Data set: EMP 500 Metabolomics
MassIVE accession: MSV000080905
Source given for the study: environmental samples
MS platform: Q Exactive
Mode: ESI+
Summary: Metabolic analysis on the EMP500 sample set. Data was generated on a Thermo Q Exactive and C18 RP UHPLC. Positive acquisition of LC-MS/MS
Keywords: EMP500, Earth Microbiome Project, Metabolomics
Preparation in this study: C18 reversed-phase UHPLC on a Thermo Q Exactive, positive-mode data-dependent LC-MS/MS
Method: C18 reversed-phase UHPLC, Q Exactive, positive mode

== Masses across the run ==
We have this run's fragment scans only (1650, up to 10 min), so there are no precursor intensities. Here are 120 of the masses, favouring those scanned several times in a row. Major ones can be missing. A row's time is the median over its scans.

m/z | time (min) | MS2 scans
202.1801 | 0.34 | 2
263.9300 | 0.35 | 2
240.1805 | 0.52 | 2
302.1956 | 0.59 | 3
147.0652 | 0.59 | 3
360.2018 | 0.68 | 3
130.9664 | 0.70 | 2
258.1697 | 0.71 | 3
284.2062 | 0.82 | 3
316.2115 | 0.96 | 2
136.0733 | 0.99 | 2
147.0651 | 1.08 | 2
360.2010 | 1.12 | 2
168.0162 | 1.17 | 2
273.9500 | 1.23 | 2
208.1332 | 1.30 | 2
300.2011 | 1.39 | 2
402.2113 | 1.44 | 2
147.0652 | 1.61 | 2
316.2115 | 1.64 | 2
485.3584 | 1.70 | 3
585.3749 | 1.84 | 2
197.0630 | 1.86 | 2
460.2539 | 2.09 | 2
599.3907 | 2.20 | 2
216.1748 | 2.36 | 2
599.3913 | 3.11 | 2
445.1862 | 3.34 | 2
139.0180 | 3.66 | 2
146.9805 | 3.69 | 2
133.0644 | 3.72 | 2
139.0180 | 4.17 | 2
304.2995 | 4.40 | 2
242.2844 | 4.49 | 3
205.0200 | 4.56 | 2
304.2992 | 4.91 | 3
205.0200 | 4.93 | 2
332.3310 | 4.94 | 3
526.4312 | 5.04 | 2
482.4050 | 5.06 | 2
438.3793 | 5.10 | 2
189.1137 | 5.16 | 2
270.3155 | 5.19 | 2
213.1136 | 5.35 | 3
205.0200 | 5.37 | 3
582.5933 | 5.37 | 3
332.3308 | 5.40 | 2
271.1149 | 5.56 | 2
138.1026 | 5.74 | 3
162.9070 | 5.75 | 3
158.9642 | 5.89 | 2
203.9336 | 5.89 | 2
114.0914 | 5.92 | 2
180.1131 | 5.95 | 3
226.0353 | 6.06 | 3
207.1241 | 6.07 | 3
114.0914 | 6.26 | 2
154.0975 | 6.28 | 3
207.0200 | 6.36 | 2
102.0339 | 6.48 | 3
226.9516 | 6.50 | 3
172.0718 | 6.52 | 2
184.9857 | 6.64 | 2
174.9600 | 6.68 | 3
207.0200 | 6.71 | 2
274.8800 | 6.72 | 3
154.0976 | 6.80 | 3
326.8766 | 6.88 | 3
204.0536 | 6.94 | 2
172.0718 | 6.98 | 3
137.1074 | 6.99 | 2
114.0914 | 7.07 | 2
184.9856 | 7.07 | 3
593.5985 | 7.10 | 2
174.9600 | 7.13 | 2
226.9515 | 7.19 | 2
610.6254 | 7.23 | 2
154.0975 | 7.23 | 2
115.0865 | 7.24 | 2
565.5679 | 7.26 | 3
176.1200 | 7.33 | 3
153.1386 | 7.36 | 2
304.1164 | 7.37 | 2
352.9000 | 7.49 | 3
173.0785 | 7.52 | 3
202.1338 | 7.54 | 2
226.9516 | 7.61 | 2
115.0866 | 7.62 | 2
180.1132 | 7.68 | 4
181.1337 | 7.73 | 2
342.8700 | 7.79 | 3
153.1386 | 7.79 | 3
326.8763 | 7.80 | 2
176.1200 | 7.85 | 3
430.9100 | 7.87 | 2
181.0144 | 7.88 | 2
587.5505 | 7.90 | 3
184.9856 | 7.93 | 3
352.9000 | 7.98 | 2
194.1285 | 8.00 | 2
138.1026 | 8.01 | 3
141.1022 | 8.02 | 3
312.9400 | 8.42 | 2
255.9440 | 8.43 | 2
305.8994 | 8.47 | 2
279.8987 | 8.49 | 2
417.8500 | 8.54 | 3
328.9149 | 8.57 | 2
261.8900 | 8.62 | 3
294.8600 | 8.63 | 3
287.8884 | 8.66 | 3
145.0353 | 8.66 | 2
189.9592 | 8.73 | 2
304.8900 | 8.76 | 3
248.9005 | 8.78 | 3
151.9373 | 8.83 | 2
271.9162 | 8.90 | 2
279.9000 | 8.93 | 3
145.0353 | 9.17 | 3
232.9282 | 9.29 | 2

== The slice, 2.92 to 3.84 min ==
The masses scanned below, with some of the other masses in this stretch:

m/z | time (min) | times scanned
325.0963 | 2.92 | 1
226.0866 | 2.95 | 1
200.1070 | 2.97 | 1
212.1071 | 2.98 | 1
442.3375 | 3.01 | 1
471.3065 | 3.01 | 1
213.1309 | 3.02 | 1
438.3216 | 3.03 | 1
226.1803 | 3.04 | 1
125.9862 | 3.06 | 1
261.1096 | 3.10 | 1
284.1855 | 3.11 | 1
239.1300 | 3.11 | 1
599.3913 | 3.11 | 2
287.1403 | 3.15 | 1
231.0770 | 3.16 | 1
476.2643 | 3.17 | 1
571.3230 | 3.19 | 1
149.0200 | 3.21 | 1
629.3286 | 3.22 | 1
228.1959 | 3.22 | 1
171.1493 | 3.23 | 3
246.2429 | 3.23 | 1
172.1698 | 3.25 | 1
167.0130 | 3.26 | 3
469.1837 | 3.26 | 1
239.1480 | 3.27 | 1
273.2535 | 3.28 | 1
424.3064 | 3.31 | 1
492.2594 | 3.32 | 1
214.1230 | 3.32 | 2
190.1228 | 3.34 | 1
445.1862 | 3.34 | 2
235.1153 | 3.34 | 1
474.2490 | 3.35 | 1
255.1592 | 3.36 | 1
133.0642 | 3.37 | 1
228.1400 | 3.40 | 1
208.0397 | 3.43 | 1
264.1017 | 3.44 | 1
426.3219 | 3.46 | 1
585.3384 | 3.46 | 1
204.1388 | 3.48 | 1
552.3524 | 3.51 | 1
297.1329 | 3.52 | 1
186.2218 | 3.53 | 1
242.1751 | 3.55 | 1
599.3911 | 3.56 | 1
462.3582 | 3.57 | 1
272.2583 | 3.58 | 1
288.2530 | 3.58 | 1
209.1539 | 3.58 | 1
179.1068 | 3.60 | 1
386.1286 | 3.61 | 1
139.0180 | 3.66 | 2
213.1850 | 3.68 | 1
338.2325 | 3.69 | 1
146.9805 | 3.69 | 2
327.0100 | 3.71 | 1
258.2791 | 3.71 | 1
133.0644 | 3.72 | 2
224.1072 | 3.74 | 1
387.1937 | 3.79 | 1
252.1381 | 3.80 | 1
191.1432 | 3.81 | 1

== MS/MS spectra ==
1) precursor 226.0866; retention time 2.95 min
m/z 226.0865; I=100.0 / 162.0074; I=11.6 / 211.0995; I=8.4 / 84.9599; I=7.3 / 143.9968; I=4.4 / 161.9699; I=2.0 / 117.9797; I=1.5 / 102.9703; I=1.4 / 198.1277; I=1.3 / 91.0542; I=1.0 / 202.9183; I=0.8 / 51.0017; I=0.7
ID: Probably not a sample metabolite as such: calcium adduct ion, CaC8H16N3O2+.

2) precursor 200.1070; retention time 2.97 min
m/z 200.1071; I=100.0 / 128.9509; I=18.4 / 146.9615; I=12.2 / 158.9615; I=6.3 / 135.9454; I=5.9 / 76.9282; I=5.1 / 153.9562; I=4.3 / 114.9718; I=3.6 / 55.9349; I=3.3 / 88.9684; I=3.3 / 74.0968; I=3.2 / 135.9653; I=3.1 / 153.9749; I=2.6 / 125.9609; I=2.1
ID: Best ion formula, uncertain: C13H14NO+. May be an in-source fragment.

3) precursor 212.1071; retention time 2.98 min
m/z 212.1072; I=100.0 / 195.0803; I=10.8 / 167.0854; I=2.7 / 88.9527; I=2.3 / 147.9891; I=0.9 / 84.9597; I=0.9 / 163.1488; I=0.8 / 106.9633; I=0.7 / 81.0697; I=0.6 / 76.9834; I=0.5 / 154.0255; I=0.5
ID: Best ion formula, uncertain: C14H14NO+.
Peaks: 81.0697: C6H9+; 167.0854: C13H11+ loss of CH3NO; 195.0803: C14H11O+ loss of NH3; 212.1072: C14H14NO+ (precursor)

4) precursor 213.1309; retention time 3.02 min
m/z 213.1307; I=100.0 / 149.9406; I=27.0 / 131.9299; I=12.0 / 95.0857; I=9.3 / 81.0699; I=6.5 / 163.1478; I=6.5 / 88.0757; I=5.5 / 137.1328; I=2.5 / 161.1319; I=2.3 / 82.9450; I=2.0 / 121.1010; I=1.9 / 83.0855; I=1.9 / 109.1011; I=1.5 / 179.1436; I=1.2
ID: Ion formula C12H21OS+; adduct and structure open. This scan alone may not settle the call.

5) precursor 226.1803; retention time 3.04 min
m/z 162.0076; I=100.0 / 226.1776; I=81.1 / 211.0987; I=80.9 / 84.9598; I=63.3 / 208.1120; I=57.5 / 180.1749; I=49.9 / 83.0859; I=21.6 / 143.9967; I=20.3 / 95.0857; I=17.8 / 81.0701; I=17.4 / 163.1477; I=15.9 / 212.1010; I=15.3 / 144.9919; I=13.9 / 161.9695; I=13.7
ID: Likely formula C13H23NO2 ([M+H]+, ion C13H24NO2+).

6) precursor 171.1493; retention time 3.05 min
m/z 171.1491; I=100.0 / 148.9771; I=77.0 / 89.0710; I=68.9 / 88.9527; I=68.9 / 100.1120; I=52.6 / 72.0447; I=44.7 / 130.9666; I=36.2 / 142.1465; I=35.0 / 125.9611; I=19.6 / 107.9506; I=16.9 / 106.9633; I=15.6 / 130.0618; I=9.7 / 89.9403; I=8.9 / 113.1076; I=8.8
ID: Likely formula C9H18N2O ([M+H]+, ion C9H19N2O+).

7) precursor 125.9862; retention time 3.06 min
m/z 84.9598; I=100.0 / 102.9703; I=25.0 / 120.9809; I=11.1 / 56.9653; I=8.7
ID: Probably not a sample metabolite as such: calcium adduct ion, CaC3H4NO2+.

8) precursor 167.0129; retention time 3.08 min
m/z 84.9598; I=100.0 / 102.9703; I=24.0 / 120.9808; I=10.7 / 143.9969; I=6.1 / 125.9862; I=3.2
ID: Probably not a sample metabolite as such: calcium adduct ion, CaC5H7N2O2+.

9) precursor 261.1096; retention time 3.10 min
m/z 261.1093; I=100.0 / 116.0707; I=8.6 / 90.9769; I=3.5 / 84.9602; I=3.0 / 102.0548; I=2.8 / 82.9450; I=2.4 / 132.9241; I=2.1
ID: Best ion formula, uncertain: C13H18NaO4+. This scan alone may not settle the call.

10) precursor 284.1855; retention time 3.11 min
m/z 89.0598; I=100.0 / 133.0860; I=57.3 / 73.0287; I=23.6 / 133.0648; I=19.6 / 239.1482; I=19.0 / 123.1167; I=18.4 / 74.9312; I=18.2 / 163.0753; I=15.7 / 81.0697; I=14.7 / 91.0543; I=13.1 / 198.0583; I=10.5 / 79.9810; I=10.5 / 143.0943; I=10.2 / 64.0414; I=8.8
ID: Best ion formula, uncertain: C15H26NO4+. This scan alone may not settle the call.
Peaks: 73.0287: C3H5O2+; 81.0697: C6H9+; 91.0543: C7H7+; 123.1167: C9H15+; 133.0648: C9H9O+

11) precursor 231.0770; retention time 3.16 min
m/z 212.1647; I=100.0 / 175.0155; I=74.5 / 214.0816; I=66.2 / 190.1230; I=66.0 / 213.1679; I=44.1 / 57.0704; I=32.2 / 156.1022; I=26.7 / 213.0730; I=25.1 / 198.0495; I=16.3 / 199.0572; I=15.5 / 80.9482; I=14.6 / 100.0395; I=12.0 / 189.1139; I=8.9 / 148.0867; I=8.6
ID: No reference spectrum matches. No formula scored well. Neutral losses: C4H8 to 175.0155. Small ions: 57.0704 C4H9+.

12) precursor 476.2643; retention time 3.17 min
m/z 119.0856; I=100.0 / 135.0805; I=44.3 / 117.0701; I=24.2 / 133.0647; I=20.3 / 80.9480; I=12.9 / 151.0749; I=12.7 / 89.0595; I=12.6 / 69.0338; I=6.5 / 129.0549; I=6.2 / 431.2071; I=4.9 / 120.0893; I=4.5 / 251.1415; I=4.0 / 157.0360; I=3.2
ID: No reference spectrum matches. No formula scored well. Small ions: 119.0856 C9H11+, 117.0701 C9H9+, 89.0595 C4H9O2+, 69.0338 C4H5O+.

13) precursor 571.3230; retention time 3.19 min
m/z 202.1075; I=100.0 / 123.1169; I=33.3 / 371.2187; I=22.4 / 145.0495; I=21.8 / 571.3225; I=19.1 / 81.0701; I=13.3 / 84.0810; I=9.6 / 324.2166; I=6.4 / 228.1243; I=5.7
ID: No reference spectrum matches. Candidate ion formulas, none certain: C28H47N2O10+, score 0.14. Small ions: 123.1169 C9H15+, 84.0810 C5H10N+, 81.0701 C6H9+.

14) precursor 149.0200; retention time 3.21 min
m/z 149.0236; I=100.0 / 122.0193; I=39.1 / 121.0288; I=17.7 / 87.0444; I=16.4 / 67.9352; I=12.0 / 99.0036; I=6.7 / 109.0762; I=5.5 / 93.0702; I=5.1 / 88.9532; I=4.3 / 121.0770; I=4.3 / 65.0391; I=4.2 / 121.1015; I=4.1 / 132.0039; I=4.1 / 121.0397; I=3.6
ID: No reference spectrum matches. No formula scored well. Small ions: 65.0391 C5H5+.

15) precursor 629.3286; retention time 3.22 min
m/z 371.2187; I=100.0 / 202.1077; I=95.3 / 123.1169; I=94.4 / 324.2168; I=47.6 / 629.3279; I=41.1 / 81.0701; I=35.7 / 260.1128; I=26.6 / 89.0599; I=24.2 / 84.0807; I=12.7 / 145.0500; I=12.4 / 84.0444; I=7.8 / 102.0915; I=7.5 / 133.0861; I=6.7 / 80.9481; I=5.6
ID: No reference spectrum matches. No formula scored well. Small ions: 123.1169 C9H15+, 89.0599 C4H9O2+, 84.0807 C5H10N+, 84.0444 C4H6NO+, 81.0701 C6H9+.

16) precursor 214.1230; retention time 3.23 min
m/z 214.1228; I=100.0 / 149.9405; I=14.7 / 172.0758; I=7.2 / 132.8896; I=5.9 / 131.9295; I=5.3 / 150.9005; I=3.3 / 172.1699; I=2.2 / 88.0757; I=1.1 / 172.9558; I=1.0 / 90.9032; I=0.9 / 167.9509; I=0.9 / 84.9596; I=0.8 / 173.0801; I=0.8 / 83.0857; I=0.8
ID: Ion formula C14H16NO+; adduct and structure open. This scan alone may not settle the call.

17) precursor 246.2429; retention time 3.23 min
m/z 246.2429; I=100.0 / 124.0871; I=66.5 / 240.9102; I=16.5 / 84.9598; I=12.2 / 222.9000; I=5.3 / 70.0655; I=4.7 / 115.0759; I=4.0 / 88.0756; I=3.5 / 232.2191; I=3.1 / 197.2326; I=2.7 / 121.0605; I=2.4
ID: Best ion formula, uncertain: C14H32NO2+.

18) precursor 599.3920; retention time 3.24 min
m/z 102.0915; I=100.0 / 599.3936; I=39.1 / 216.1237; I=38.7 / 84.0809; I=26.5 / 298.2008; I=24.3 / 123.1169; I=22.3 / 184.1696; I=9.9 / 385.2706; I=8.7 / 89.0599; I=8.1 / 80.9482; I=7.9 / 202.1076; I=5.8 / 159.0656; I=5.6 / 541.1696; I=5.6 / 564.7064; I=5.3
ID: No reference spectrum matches. No formula scored well. Small ions: 123.1169 C9H15+, 89.0599 C4H9O2+, 84.0809 C5H10N+.

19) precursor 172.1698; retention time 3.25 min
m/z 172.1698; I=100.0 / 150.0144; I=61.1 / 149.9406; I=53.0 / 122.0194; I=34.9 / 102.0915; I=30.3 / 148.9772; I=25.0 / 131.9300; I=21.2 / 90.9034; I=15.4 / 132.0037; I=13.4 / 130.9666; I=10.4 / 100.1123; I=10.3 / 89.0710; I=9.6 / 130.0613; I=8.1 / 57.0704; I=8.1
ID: Likely formula C10H21NO ([M+H]+, ion C10H22NO+). Much of the strong signal is not assigned to this ion.

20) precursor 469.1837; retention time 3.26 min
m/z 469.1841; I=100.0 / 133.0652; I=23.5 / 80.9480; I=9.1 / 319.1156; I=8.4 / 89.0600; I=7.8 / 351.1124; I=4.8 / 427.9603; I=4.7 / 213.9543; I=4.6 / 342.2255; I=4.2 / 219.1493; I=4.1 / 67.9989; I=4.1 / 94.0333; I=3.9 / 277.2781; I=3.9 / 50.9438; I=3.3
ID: Best ion formula, uncertain: C24H30NaO8+.

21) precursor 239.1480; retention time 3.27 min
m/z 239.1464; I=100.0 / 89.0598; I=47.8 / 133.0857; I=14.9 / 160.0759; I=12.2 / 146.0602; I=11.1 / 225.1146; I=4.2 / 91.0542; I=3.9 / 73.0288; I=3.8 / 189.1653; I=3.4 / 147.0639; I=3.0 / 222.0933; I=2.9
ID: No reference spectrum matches. Candidate ion formulas, none certain: C10H23O6+, score 0.20. Small ions: 91.0542 C7H7+, 89.0598 C4H9O2+.

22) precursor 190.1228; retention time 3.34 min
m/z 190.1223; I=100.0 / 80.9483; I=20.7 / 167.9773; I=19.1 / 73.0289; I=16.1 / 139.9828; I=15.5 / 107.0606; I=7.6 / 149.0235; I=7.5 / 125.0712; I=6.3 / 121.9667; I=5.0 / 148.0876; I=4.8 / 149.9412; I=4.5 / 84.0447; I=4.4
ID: Best ion formula, uncertain: C12H16NO+.

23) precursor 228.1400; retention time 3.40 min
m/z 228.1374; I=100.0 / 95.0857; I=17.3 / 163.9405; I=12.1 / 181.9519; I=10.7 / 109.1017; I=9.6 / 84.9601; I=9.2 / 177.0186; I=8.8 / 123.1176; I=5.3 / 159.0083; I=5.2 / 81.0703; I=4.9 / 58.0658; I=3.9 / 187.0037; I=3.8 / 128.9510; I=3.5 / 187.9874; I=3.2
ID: Best ion formula, uncertain: C15H18NO+. This spectrum alone may not be enough to confirm it.

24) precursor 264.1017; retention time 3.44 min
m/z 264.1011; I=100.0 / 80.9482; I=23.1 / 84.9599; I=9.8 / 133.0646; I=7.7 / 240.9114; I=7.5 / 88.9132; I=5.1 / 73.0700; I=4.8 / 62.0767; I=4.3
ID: Best ion formula, uncertain: C17H14NO2+. This scan alone may not settle the call.

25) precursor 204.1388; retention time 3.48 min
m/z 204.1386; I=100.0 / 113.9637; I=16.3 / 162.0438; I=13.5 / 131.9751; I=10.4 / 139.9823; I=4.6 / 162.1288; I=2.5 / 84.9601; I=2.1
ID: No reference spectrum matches. No formula scored well. Neutral losses: C2H2O to 162.1288. Small ions: 162.1288 C11H16N+.

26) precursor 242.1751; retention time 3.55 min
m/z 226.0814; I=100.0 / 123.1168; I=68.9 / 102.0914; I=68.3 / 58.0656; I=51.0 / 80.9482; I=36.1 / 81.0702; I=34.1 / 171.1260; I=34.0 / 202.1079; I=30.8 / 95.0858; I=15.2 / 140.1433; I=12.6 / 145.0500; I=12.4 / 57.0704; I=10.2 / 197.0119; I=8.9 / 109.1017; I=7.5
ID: Best ion formula, uncertain: C13H24NO3+.
Possible structures for C13H23NO3 [M+H]+ (probability): (2,2,6,6-tetramethylpiperidin-4-yl) 3-oxobutanoate, CC(=O)CC(=O)OC1CC(C)(C)NC(C)(C)C1 (0.06); C=C(C)C(=O)OOC1CC(C)(C)NC(C)(C)C1 (0.05); something else (0.89)
Peaks: 57.0704: C4H9+; 58.0656: C3H8N+; 81.0702: C6H9+; 95.0858: C7H11+; 102.0914: C5H12NO+; 109.1017: C8H13+; 123.1168: C9H15+; 140.1433: C9H18N+

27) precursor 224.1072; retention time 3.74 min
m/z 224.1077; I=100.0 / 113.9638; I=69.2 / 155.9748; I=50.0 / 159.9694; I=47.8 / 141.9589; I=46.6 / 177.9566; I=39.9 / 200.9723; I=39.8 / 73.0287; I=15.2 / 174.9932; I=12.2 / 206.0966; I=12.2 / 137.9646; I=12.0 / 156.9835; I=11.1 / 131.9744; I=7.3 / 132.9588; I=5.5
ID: Best ion formula, uncertain: C15H14NO+. Another ion of the same compound would help confirm this. Much of the strong signal is not assigned to this ion.

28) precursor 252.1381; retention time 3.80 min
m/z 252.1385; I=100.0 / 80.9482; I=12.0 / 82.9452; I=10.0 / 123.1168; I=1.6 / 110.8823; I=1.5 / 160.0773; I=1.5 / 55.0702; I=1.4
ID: Best ion formula, uncertain: C17H18NO+. This scan alone may not settle the call.

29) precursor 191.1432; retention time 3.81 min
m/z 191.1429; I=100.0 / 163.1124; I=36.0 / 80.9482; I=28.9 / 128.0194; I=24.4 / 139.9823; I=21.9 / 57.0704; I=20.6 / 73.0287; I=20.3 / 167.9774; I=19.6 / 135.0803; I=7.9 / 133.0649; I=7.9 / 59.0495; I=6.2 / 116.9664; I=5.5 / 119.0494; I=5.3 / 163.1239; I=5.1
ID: Ion formula C13H19O+; adduct and structure open. This scan alone may not settle the call.

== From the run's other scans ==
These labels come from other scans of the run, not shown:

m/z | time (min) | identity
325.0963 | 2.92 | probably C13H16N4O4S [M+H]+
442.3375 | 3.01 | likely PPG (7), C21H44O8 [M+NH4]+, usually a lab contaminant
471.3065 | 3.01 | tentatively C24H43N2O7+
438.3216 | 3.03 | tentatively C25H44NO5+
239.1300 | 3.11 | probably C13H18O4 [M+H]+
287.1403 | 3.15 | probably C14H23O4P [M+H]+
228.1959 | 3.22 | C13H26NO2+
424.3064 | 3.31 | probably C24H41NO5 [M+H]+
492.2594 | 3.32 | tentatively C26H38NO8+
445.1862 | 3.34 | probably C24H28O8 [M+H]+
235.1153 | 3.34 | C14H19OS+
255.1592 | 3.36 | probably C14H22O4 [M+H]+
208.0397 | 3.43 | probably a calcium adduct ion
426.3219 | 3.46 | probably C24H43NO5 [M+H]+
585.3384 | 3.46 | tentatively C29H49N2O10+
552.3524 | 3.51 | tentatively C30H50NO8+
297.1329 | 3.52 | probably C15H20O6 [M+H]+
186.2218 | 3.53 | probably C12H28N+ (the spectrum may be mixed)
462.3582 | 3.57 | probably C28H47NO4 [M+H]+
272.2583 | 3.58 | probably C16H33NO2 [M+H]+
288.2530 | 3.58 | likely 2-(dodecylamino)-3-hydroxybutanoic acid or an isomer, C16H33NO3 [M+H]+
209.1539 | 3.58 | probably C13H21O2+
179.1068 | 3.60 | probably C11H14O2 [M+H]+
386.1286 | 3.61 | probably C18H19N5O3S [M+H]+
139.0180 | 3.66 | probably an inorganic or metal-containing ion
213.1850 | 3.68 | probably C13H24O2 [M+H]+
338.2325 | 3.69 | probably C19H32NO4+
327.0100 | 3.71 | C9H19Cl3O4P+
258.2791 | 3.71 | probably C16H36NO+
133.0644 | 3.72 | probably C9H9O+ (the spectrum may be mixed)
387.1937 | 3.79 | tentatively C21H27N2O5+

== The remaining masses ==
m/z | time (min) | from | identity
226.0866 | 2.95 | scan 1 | probably a calcium adduct ion
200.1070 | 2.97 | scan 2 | tentatively C13H14NO+
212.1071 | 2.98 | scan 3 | tentatively C14H14NO+
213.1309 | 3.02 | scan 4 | probably C12H21OS+
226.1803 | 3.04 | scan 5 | probably C13H23NO2 [M+H]+
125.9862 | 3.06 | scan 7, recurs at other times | probably a calcium adduct ion (perhaps background, or a peak's tail)
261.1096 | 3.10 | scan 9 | tentatively C13H18NaO4+
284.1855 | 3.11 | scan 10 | tentatively C15H26NO4+
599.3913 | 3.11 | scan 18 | unknown
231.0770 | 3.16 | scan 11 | unknown
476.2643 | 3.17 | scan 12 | unknown
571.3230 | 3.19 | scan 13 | unknown
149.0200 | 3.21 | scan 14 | unknown
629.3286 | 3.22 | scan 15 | unknown
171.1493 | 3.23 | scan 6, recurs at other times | probably C9H18N2O [M+H]+ (perhaps background, or a peak's tail)
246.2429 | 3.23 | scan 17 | tentatively C14H32NO2+
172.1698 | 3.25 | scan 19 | probably C10H21NO [M+H]+ (the spectrum may be mixed)
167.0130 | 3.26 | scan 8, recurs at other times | probably a calcium adduct ion (perhaps background, or a peak's tail)
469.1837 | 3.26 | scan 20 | tentatively C24H30NaO8+
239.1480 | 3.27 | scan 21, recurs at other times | unknown (perhaps background, or a peak's tail)
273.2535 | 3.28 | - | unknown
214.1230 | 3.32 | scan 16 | probably C14H16NO+
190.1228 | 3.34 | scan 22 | tentatively C12H16NO+
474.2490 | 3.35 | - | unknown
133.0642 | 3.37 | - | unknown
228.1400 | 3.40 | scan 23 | tentatively C15H18NO+
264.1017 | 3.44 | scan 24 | tentatively C17H14NO2+
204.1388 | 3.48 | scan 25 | unknown
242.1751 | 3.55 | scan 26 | tentatively C13H24NO3+
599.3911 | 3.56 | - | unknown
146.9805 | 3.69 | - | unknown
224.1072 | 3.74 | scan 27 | tentatively C15H14NO+ (the spectrum may be mixed)
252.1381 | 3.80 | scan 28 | tentatively C17H18NO+
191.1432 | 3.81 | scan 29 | probably C13H19O+